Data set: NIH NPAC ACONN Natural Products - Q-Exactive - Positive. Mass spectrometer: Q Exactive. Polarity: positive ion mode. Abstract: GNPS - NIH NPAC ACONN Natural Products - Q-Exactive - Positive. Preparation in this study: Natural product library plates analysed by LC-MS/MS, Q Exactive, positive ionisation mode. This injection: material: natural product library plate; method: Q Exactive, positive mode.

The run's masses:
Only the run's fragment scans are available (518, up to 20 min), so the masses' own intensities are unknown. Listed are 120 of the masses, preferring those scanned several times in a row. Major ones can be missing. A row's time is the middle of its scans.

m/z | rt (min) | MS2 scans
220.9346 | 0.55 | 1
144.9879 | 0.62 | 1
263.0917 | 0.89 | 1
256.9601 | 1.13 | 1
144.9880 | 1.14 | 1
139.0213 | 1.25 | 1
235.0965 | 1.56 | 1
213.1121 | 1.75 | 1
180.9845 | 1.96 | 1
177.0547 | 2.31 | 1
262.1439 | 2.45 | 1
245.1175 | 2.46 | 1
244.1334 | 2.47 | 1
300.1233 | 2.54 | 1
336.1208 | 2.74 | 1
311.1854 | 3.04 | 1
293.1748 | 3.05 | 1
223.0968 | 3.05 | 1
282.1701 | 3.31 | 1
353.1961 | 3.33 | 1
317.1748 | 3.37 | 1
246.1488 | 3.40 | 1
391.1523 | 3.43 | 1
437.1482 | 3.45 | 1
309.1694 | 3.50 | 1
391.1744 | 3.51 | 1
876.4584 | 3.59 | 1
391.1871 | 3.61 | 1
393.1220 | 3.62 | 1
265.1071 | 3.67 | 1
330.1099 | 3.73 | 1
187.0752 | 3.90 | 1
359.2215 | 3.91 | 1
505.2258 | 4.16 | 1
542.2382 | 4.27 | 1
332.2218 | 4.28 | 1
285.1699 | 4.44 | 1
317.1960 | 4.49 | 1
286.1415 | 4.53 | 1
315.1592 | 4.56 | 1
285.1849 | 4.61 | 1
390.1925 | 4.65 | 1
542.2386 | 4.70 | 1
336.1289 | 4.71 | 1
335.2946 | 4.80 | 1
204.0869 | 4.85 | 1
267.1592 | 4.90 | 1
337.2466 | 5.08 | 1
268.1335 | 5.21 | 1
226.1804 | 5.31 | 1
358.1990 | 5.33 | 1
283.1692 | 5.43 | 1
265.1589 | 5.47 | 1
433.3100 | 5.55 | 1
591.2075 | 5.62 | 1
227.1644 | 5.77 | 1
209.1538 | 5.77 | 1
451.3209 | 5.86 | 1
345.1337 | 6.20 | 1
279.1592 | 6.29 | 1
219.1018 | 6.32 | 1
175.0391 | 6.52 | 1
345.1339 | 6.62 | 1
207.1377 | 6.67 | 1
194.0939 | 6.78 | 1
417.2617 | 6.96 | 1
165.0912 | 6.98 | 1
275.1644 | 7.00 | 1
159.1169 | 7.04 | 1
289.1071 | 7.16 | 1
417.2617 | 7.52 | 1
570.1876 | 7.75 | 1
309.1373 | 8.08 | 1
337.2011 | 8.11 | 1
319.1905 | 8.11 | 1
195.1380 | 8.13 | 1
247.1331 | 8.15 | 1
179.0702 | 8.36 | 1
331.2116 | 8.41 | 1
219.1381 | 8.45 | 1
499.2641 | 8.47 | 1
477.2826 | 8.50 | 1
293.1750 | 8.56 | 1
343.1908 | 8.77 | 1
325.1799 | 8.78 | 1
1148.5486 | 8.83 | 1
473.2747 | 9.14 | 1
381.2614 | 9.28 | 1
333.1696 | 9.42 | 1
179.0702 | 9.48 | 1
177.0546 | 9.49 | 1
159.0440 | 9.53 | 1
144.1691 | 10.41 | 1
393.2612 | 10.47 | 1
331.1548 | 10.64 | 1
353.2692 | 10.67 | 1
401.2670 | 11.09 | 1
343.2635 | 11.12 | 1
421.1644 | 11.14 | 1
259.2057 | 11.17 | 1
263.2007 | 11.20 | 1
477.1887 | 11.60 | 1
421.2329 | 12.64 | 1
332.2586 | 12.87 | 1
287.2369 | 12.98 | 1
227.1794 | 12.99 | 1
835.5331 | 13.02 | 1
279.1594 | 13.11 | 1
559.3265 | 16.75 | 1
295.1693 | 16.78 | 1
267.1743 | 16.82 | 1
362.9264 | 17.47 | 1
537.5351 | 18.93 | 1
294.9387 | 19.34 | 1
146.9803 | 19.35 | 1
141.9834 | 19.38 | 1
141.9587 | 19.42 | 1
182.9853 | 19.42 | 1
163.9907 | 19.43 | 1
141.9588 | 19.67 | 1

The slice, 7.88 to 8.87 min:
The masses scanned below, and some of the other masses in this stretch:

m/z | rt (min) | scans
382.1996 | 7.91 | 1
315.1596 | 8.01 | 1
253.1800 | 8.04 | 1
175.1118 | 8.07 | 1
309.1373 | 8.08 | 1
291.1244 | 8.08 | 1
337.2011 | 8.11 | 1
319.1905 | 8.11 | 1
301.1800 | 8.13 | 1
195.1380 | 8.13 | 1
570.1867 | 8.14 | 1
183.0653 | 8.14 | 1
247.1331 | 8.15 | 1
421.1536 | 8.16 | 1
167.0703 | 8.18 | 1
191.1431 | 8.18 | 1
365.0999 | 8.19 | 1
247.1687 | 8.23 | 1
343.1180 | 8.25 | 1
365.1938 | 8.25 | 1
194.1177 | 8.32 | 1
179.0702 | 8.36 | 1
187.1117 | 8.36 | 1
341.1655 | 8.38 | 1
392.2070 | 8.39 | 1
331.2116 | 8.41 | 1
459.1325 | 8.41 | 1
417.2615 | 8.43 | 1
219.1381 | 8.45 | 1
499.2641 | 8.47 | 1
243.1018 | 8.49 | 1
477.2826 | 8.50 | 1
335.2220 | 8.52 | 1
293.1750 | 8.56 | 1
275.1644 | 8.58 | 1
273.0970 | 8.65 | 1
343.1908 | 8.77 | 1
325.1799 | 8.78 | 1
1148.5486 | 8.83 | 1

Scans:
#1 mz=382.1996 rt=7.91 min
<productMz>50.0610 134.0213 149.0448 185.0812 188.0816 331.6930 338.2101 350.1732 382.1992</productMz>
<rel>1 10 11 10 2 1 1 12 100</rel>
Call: Precursor loses CH4O to 350.1732, CO2 to 338.2101. Low-mass fragments fit 149.0448 C5H9O5+. Candidate ion formulas, none certain: C16H33NO7P+ 0.22. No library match.

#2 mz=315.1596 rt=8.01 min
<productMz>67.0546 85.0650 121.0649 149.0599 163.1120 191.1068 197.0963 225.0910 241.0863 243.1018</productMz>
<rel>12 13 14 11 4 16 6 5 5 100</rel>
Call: The ion is C19H23O4+.
Fragment ions: 243.1018 C15H15O3+ (C4H8O lost); 241.0863 C15H13O3+ (C4H10O lost); 225.0910 C15H13O2+ (C4H10O2 lost); 197.0963 C14H13O+ (C5H10O3 lost); 191.1068 C12H15O2+ (C7H8O2 lost); 163.1120 C11H15O+ (C8H8O3 lost); 149.0599 C9H9O2+ (C10H14O2 lost); 121.0649 C8H9O+ (C11H14O3 lost); 85.0650 C5H9O+; 67.0546 C5H7+

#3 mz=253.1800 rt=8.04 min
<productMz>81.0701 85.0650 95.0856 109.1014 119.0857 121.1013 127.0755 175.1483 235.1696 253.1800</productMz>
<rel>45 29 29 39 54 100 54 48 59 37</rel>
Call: Ion C15H25O3+, likely [M+H]+ of C15H24O3; structure open.
Fragment ions: 253.1800 C15H25O3+ (precursor); 235.1696 C15H23O2+ (H2O lost); 175.1483 C13H19+ (C2H6O3 lost); 127.0755 C7H11O2+ (C8H14O lost); 121.1013 C9H13+ (C6H12O3 lost); 119.0857 C9H11+ (C6H14O3 lost); 109.1014 C8H13+ (C7H12O3 lost); 95.0856 C7H11+ (C8H14O3 lost); 85.0650 C5H9O+ (C10H16O2 lost); 81.0701 C6H9+ (C9H16O3 lost)
Chance of each structure for C15H24O3 [M+H]+: tricinonoic acid, C=C(C=CC(CCC(C)=O)C(C)C)CCC(=O)O: 15%; 7-methylidene-10-oxo-4-propan-2-ylundec-5-enoic acid, C=C(C=CC(CCC(=O)O)C(C)C)CCC(C)=O: 8%; none of these: 77%

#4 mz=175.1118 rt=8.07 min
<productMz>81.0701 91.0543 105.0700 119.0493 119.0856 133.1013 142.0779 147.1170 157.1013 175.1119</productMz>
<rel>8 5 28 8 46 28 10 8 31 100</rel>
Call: The ion is C12H15O+.
Fragment ions: 175.1119 C12H15O+ (precursor); 157.1013 C12H13+ (H2O lost); 147.1170 C11H15+ (CO lost); 142.0779 C11H10+•; 133.1013 C10H13+ (C2H2O lost); 119.0856 C9H11+ (C3H4O lost); 119.0493 C8H7O+ (C4H8 lost); 105.0700 C8H9+ (C4H6O lost); 91.0543 C7H7+ (C5H8O lost); 81.0701 C6H9+ (C6H6O lost)

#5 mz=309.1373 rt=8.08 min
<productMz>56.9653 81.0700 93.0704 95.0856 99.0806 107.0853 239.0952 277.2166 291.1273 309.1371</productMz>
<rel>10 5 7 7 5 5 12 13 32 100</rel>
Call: Precursor loses H2O to 291.1273. Low-mass fragments fit 107.0853 C8H11+, 99.0806 C6H11O+, 95.0856 C7H11+, 93.0704 C7H9+, 81.0700 C6H9+. No formula scored well. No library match.

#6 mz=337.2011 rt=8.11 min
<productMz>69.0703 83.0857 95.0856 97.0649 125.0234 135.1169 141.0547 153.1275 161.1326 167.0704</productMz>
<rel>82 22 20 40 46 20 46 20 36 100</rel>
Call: Tentative composition C19H29O5+.
Fragment ions: 167.0704 C9H11O3+ (C10H18O2 lost); 161.1326 C12H17+ (C7H12O5 lost); 153.1275 C10H17O+ (C9H12O4 lost); 141.0547 C7H9O3+ (C12H20O2 lost); 135.1169 C10H15+; 125.0234 C6H5O3+; 97.0649 C6H9O+; 95.0856 C7H11+; 83.0857 C6H11+; 69.0703 C5H9+

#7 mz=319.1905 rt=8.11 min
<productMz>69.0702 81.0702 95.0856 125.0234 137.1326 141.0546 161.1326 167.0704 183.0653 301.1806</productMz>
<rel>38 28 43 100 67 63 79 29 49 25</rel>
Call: The ion is C19H27O4+.
Fragment ions: 301.1806 C19H25O3+ (H2O lost); 183.0653 C9H11O4+ (C10H16 lost); 167.0704 C9H11O3+ (C10H16O lost); 161.1326 C12H17+ (C7H10O4 lost); 141.0546 C7H9O3+ (C12H18O lost); 137.1326 C10H17+ (C9H10O4 lost); 125.0234 C6H5O3+ (C13H22O lost); 95.0856 C7H11+; 81.0702 C6H9+; 69.0702 C5H9+

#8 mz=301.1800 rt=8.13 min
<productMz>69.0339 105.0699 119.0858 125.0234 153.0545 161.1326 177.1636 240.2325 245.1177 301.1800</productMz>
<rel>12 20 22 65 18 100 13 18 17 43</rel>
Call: The ion is C19H25O3+.
Fragment ions: 301.1800 C19H25O3+ (precursor); 245.1177 C15H17O3+ (C4H8 lost); 177.1636 C13H21+ (C6H4O3 lost); 161.1326 C12H17+ (C7H8O3 lost); 153.0545 C8H9O3+ (C11H16 lost); 125.0234 C6H5O3+ (C13H20 lost); 119.0858 C9H11+ (C10H14O3 lost); 105.0699 C8H9+ (C11H16O3 lost); 69.0339 C4H5O+

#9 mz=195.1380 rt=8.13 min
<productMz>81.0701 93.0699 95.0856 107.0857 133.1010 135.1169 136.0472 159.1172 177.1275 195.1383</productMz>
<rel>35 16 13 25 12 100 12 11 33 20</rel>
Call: The ion is C12H19O2+.
Fragment ions: 195.1383 C12H19O2+ (precursor); 177.1275 C12H17O+ (H2O lost); 159.1172 C12H15+ (2 H2O lost); 135.1169 C10H15+ (C2H4O2 lost); 133.1010 C10H13+ (C2H6O2 lost); 107.0857 C8H11+ (C4H8O2 lost); 95.0856 C7H11+ (C5H8O2 lost); 93.0699 C7H9+ (C5H10O2 lost); 81.0701 C6H9+ (C6H10O2 lost)

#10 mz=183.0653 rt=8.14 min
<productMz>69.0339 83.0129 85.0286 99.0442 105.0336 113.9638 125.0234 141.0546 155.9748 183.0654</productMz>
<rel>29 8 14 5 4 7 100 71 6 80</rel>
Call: The ion is C9H11O4+. Class: Pyrans.
Fragment ions: 183.0654 C9H11O4+ (precursor); 141.0546 C7H9O3+ (C2H2O lost); 125.0234 C6H5O3+ (C3H6O lost); 105.0336 C7H5O+ (C2H6O3 lost); 99.0442 C5H7O2+ (C4H4O2 lost); 85.0286 C4H5O2+ (C5H6O2 lost); 83.0129 C4H3O2+ (C5H8O2 lost); 69.0339 C4H5O+ (C5H6O3 lost)

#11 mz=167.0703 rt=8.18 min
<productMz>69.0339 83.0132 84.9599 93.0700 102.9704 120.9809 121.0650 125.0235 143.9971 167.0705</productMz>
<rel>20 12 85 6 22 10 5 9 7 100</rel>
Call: Tentative composition C9H11O3+. The call may need more than this one scan.

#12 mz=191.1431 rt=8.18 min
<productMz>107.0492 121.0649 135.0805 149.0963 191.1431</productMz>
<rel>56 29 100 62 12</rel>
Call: The ion is C13H19O+.
Fragment ions: 191.1431 C13H19O+ (precursor); 149.0963 C10H13O+ (C3H6 lost); 135.0805 C9H11O+ (C4H8 lost); 121.0649 C8H9O+ (C5H10 lost); 107.0492 C7H7O+ (C6H12 lost)

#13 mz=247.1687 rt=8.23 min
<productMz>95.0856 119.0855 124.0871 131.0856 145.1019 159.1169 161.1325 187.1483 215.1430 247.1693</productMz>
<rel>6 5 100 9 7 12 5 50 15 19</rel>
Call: Tentative composition C16H23O2+.

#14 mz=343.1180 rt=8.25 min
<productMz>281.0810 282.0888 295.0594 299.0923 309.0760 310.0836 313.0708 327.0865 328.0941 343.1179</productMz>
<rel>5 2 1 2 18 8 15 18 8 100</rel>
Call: Scutellarein tetramethyl ether, COc1ccc(-c2cc(=O)c3c(OC)c(OC)c(OC)cc3o2)cc1 or a close isomer (C19H18O6, [M+H]+). Class: Flavonoids.
Fragment ions: 343.1179 C19H19O6+ (precursor); 328.0941 C18H16O6+•; 327.0865 C18H15O6+ (CH4 lost); 313.0708 C17H13O6+ (C2H6 lost); 310.0836 C18H14O5+•; 309.0760 C18H13O5+; 299.0923 C17H15O5+ (C2H4O lost); 295.0594 C17H11O5+; 281.0810 C17H13O4+ (C2H6O2 lost)
Chance of each structure for C19H18O6 [M+H]+: Scutellarein tetramethyl ether, COc1ccc(-c2cc(=O)c3c(OC)c(OC)c(OC)cc3o2)cc1: 48%; none of these: 52%

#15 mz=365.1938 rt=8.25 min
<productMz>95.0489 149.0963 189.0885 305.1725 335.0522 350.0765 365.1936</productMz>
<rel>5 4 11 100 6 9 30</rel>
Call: Ion C18H30NaO6+, likely [M+Na]+ of C18H30O6; structure open. Class: Prenol lipids.
Fragment ions: 365.1936 C18H30NaO6+ (precursor); 305.1725 C16H26NaO4+ (C2H4O2 lost); 189.0885 C10H14NaO2+ (C8H16O4 lost); 149.0963 C10H13O+; 95.0489 C6H7O+
Chance of each structure for C18H30O6 [M+Na]+: CCC(C)CC(=O)OC1C(=O)C(CO)CC(OC(C)=O)C1C(C)C (in silico): 20%; none of these: 80%

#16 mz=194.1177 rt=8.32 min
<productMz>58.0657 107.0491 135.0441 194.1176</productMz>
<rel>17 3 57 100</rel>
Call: Tentatively (4-carboxyphenyl)methyl-trimethylazanium, C[N+](C)(C)Cc1ccc(C(=O)O)cc1 (C11H16NO2, [M]+).
Fragment ions: 194.1176 C11H16NO2+ (precursor); 135.0441 C8H7O2+ (C3H9N lost); 107.0491 C7H7O+ (C4H9NO lost); 58.0657 C3H8N+ (C8H8O2 lost)
Chance of each structure for C11H16NO2 [M]+: (4-carboxyphenyl)methyl-trimethylazanium, C[N+](C)(C)Cc1ccc(C(=O)O)cc1: 58%; (3-carboxyphenyl)methyl-trimethylazanium, C[N+](C)(C)Cc1cccc(C(=O)O)c1: 6%; none of these: 36%

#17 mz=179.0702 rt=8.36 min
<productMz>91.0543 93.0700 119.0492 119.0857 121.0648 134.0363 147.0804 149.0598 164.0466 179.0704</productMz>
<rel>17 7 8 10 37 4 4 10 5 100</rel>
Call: The ion is C10H11O3+.
Fragment ions: 179.0704 C10H11O3+ (precursor); 164.0466 C9H8O3+•; 149.0598 C9H9O2+ (CH2O lost); 134.0363 C8H6O2+•; 121.0648 C8H9O+ (C2H2O2 lost); 119.0492 C8H7O+ (C2H4O2 lost); 93.0700 C7H9+ (C3H2O3 lost); 91.0543 C7H7+ (C3H4O3 lost)

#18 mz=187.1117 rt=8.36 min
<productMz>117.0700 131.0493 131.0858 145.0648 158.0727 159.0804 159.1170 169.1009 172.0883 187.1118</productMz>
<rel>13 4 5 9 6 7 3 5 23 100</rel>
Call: The ion is C13H15O+.
Fragment ions: 187.1118 C13H15O+ (precursor); 172.0883 C12H12O+•; 169.1009 C13H13+ (H2O lost); 159.1170 C12H15+ (CO lost); 159.0804 C11H11O+ (C2H4 lost); 158.0727 C11H10O+•; 145.0648 C10H9O+ (C3H6 lost); 131.0858 C10H11+ (C3H4O lost); 131.0493 C9H7O+ (C4H8 lost); 117.0700 C9H9+ (C4H6O lost)

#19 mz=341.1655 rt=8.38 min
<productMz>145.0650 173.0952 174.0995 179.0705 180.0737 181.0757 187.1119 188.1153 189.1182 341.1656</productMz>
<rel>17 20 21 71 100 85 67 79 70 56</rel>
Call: No formula scored well. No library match.

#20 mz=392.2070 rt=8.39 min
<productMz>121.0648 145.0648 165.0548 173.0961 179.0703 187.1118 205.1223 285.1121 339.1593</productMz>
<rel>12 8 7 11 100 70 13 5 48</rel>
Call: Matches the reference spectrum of 1-[4-[2-(7-methoxy-1,3-benzodioxol-5-yl)ethyl]phenoxy]-3-methylbutane-2,3-diol. Formula C21H26O6, ion [M+NH4]+, structure COc1cc(CCc2ccc(OCC(O)C(C)(C)O)cc2)cc2c1OCO2.
Fragment ions: 339.1593 C21H23O4+ (2 H2O + NH3 lost); 205.1223 C13H17O2+ (C8H13NO4 lost); 187.1118 C13H15O+; 179.0703 C10H11O3+ (piece *CCc1cc(OC)c2c(c1)OCO2); 173.0961 C12H13O+; 165.0548 C9H9O3+ (piece *Cc1cc(OC)c2c(c1)OCO2); 145.0648 C10H9O+; 121.0648 C8H9O+

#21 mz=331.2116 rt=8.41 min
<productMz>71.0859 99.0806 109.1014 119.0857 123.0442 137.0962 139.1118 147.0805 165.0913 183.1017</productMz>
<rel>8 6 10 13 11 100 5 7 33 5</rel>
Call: Ion C17H31O6+, likely [M+H]+ of C17H30O6; structure open.
Fragment ions: 183.1017 C10H15O3+ (C7H16O3 lost); 165.0913 C10H13O2+; 147.0805 C10H11O+; 139.1118 C9H15O+ (C8H16O5 lost); 137.0962 C9H13O+ (C8H18O5 lost); 123.0442 C7H7O2+; 119.0857 C9H11+; 109.1014 C8H13+; 99.0806 C6H11O+; 71.0859 C5H11+
Chance of each structure for C17H30O6 [M+H]+: CCC(C)CC(=O)OC1C(=O)C(CO)C(OC)C(O)C1C(C)C (in silico): 11%; none of these: 89%

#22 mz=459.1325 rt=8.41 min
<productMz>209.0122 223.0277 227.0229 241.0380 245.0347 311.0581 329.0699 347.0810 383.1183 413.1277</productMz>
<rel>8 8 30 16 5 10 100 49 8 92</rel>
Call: Tentative composition C23H24ClN2O6+.
Fragment ions: 413.1277 C22H22ClN2O4+ (CH2O2 lost); 329.0699 C17H14ClN2O3+ (C6H10O3 lost); 311.0581 C17H12ClN2O2+ (C6H12O4 lost); 241.0380 C10H10ClN2O3+; 223.0277 C10H8ClN2O2+; 209.0122 C9H6ClN2O2+
Chance of each structure for C23H23ClN2O6 [M+H]+: COc1cn(C(CC2CCCCO2)C(=O)O)c(=O)cc1-c1cc(Cl)ccc1-c1cnco1: 6%; COc1cn(C(CC2CCCCO2)C(=O)O)c(=O)cc1-c1cc(Cl)ccc1-c1ccon1: 5%; none of these: 89%

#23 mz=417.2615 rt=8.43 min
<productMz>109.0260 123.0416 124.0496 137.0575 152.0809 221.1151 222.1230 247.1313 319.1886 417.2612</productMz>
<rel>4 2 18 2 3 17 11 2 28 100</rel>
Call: Candidate ion formulas, none certain: C23H38NaO5+ 0.10. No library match.

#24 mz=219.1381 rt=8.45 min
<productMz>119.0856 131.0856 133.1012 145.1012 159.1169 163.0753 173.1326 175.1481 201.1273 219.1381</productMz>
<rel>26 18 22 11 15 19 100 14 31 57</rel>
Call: Ion C14H19O2+, likely [M+H]+ of C14H18O2; structure open.
Fragment ions: 219.1381 C14H19O2+ (precursor); 201.1273 C14H17O+ (H2O lost); 175.1481 C13H19+ (CO2 lost); 173.1326 C13H17+ (CH2O2 lost); 163.0753 C10H11O2+ (C4H8 lost); 159.1169 C12H15+ (C2H4O2 lost); 145.1012 C11H13+ (C3H6O2 lost); 133.1012 C10H13+ (C4H6O2 lost); 131.0856 C10H11+ (C4H8O2 lost); 119.0856 C9H11+ (C5H8O2 lost)

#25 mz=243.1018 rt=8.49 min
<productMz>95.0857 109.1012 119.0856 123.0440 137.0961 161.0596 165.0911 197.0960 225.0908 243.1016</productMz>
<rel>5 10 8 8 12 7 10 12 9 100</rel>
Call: The ion is C15H15O3+.
Fragment ions: 243.1016 C15H15O3+ (precursor); 225.0908 C15H13O2+ (H2O lost); 197.0960 C14H13O+ (CH2O2 lost); 161.0596 C10H9O2+ (C5H6O lost); 123.0440 C7H7O2+ (C8H8O lost); 119.0856 C9H11+ (C6H4O3 lost); 95.0857 C7H11+ (C8H4O3 lost)

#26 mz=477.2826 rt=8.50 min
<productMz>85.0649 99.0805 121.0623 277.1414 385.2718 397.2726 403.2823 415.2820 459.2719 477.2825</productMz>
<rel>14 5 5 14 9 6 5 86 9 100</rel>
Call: Ion C25H42NaO7+, likely [M+Na]+ of C25H42O7; structure open.
Fragment ions: 477.2825 C25H42NaO7+ (precursor); 459.2719 C25H40NaO6+ (H2O lost); 415.2820 C24H40NaO4+ (CH2O3 lost); 403.2823 C23H40NaO4+ (C2H2O3 lost); 397.2726 C24H38NaO3+ (CH4O4 lost); 385.2718 C23H38NaO3+ (C2H4O4 lost); 277.1414 C14H22NaO4+; 121.0623 C6H10NaO+; 99.0805 C6H11O+; 85.0649 C5H9O+
Chance of each structure for C25H42O7 [M+Na]+: CC=C(C)C(O)C(C)C=C(C)C(O)C(C)C=C(C)C(O)C(C)C=C(C)C(O)C(O)C(=O)O: 31%; GEX1Q4, COC(C(C)O)C(C)C1OC1(C)CC(C)C=CC=C(CO)C1OC(CC(=O)O)CCC1C: 5%; GEX1Q1, COC(C(C)O)C(C)C1OC1(C)CC(C)C=CC=C(C)C1OC(CC(=O)O)CC(O)C1C: 4%; none of these: 60%

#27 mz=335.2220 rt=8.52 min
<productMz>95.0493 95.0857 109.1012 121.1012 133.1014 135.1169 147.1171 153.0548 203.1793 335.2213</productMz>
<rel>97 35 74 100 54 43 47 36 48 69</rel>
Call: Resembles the [M+H]+ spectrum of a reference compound (CC1=CCC(C(C)(C)O)CCC(C)=CCCC(C(=O)O)=CCC1, m/z 321.2424); the precursor differs by +O -H2. So [M+H]+ of C20H30O4. The formula is firmer than the structure.
Fragment ions: 335.2213 C20H31O4+ (precursor); 153.0548 C8H9O3+ (C12H22O lost); 147.1171 C11H15+ (C9H16O4 lost); 135.1169 C10H15+; 133.1014 C10H13+; 121.1012 C9H13+; 109.1012 C8H13+; 95.0857 C7H11+; 95.0493 C6H7O+

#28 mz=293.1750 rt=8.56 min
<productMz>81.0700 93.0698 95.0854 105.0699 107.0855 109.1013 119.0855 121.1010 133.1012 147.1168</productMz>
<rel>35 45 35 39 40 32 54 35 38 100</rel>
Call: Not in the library, but it fragments like 3-HYDROXY-4-(SUCCIN-2-YL)-CARYOLANE delta-LACTONE (CC12CCC3C(CC3(C)C)C3(C1)OC(=O)CC(C(=O)O)C3CC2) offset by -28.0313 = -C2H4. Formula C17H24O4, [M+H]+. The link is tentative.
Fragment ions: 147.1168 C11H15+ (C6H10O4 lost); 133.1012 C10H13+ (C7H12O4 lost); 121.1010 C9H13+ (C8H12O4 lost); 119.0855 C9H11+ (C8H14O4 lost); 109.1013 C8H13+ (C9H12O4 lost); 107.0855 C8H11+ (C9H14O4 lost); 105.0699 C8H9+ (C9H16O4 lost); 95.0854 C7H11+ (C10H14O4 lost); 93.0698 C7H9+; 81.0700 C6H9+

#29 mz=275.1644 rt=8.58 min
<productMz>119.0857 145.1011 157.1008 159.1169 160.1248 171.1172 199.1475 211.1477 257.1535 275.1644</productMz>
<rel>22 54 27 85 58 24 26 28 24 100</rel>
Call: Comes out with scan 28, and together they fit one molecule, C17H24O4, as [M+H]+ there and [M+H-H2O]+ here. The ion is then C17H23O3+.
Fragment ions: 275.1644 C17H23O3+ (precursor); 257.1535 C17H21O2+ (H2O lost); 211.1477 C16H19+ (CH2O2 + H2O lost); 199.1475 C15H19+ (C2H4O3 lost); 171.1172 C13H15+ (C4H8O3 lost); 159.1169 C12H15+ (C5H8O3 lost); 157.1008 C12H13+ (C5H10O3 lost); 145.1011 C11H13+ (C6H10O3 lost); 119.0857 C9H11+ (C8H12O3 lost)

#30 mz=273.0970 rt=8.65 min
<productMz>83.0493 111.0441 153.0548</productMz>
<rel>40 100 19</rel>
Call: The ion is C12H17O7+.
Fragment ions: 153.0548 C8H9O3+ (C4H8O4 lost); 111.0441 C6H7O2+ (C6H10O5 lost); 83.0493 C5H7O+ (C7H10O6 lost)

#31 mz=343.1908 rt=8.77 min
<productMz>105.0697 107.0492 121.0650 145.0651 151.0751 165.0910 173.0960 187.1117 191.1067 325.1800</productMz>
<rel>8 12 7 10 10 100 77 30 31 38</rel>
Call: Level 3: related to the [M+H-H2O]+ ion of 1-[4-[2-(7-methoxy-1,3-benzodioxol-5-yl)ethyl]phenoxy]-3-methylbutane-2,3-diol, COc1cc(CCc2ccc(OCC(O)C(C)(C)O)cc2)cc2c1OCO2, with +H2 -O (-13.9793 Da). That gives C21H27O4+. Probably a carbonyl reduced to CH2; the site is not known. The link is tentative.
Fragment ions: 325.1800 C21H25O3+ (H2O lost); 191.1067 C12H15O2+ (C9H12O2 lost); 187.1117 C13H15O+ (C8H12O3 lost); 173.0960 C12H13O+ (C9H14O3 lost); 165.0910 C10H13O2+ (C11H14O2 lost); 151.0751 C9H11O2+ (C12H16O2 lost); 145.0651 C10H9O+ (C11H18O3 lost); 121.0650 C8H9O+; 107.0492 C7H7O+; 105.0697 C8H9+

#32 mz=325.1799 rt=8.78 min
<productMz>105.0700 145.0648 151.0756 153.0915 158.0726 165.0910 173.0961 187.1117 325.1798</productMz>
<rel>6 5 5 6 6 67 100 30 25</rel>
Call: The ion is C21H25O3+. Class: Stilbenes.
Fragment ions: 325.1798 C21H25O3+ (precursor); 187.1117 C13H15O+ (C8H10O2 lost); 173.0961 C12H13O+ (C9H12O2 lost); 165.0910 C10H13O2+ (C11H12O lost); 153.0915 C9H13O2+ (C12H12O lost); 151.0756 C9H11O2+ (C12H14O lost); 145.0648 C10H9O+ (C11H16O2 lost); 105.0700 C8H9+

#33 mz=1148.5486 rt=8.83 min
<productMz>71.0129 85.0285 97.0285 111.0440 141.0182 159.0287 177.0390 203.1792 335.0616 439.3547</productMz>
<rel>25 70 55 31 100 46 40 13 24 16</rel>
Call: [M+NH4]+ of C54H82O25; a weak lead is CC1OC(OC2C(OC3C(OC4C(OC5CCC6(C)C(CCC7(C)C6CC=C6C8CC(C)(C(=O)O)CCC8(C)CCC67C)C5(C)C)OC(C(=O)O)C(O)C4O)OC(C(=O)O)C(O)C3O)OC(C(=O)O)C(O)C2O)C(O)C(O)C1O or something close to it. Class: Prenol lipids.
Fragment ions: 335.0616 C12H15O11+; 203.1792 C15H23+; 177.0390 C6H9O6+; 159.0287 C6H7O5+; 141.0182 C6H5O4+; 111.0440 C6H7O2+; 97.0285 C5H5O2+; 85.0285 C4H5O2+; 71.0129 C3H3O2+

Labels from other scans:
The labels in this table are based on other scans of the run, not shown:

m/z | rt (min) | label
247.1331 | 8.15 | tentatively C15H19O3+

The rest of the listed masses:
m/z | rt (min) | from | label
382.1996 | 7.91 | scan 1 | unknown
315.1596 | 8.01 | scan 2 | C19H23O4+
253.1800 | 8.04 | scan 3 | probably C15H24O3 [M+H]+
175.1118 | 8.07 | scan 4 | C12H15O+
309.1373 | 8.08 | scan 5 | unknown
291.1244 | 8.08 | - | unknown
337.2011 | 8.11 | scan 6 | tentatively C19H29O5+
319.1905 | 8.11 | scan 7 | C19H27O4+
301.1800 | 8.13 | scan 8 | C19H25O3+
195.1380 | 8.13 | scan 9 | C12H19O2+
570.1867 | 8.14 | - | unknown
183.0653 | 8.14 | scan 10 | C9H11O4+
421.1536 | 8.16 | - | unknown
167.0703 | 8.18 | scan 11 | tentatively C9H11O3+
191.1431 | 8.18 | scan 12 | C13H19O+
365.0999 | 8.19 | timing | probably [M+Na]+ of the molecule that gives 343.1180 (Scutellarein tetramethyl ether or an isomer)
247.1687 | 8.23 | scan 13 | tentatively C16H23O2+
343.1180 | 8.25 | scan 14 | Scutellarein tetramethyl ether or an isomer, C19H18O6 [M+H]+
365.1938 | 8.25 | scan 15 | probably C18H30O6 [M+Na]+
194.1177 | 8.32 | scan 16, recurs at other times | tentatively (4-carboxyphenyl)methyl-trimethylazanium, C11H16NO2 [M]+, usually a lab contaminant (perhaps background, or a peak's tail)
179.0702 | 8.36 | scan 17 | C10H11O3+
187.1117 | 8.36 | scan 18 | C13H15O+
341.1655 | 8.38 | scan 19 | unknown
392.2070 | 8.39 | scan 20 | putatively 1-[4-[2-(7-methoxy-1,3-benzodioxol-5-yl)ethyl]phenoxy]-3-methylbutane-2,3-diol, C21H26O6 [M+NH4]+
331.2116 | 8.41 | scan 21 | probably C17H30O6 [M+H]+
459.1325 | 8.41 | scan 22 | tentatively C23H24ClN2O6+
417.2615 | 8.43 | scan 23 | unknown
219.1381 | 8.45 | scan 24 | probably C14H18O2 [M+H]+
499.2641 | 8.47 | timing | probably [M+2Na-H]+ of the molecule that gives 477.2826 (C25H42O7)
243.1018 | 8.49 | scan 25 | C15H15O3+
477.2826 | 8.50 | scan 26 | probably C25H42O7 [M+Na]+
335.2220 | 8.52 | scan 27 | probably C20H30O4 [M+H]+
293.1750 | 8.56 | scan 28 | probably C17H24O4 [M+H]+
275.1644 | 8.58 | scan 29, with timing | probably [M+H-H2O]+ of the molecule that gives 293.1750 (C17H24O4)
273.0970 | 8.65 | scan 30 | C12H17O7+
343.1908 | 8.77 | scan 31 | C21H27O4+
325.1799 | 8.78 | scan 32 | C21H25O3+
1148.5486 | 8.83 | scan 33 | tentatively CC1OC(OC2C(OC3C(OC4C(OC5CCC6(C)C(CCC7(C)C6CC=C6C8CC(C)(C(=O)O)CCC8(C)CCC67C)C5(C)C)OC(C(=O)O)C(O)C4O)OC(C(=O)O)C(O)C3O)OC(C(=O)O)C(O)C2O)C(O)C(O)C1O or an isomer, C54H82O25 [M+NH4]+

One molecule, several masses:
- At 8.25 min, 2 masses probably come from one molecule, Scutellarein tetramethyl ether or an isomer (C19H18O6): 343.1180 [M+H]+ and 365.0999 [M+Na]+.
- At 8.50 min, 2 masses probably come from one molecule, C25H42O7: 477.2826 [M+Na]+ and 499.2641 [M+2Na-H]+.
- At 8.56 min, 2 masses probably come from one molecule, C17H24O4: 293.1750 [M+H]+ and 275.1644 [M+H-H2O]+.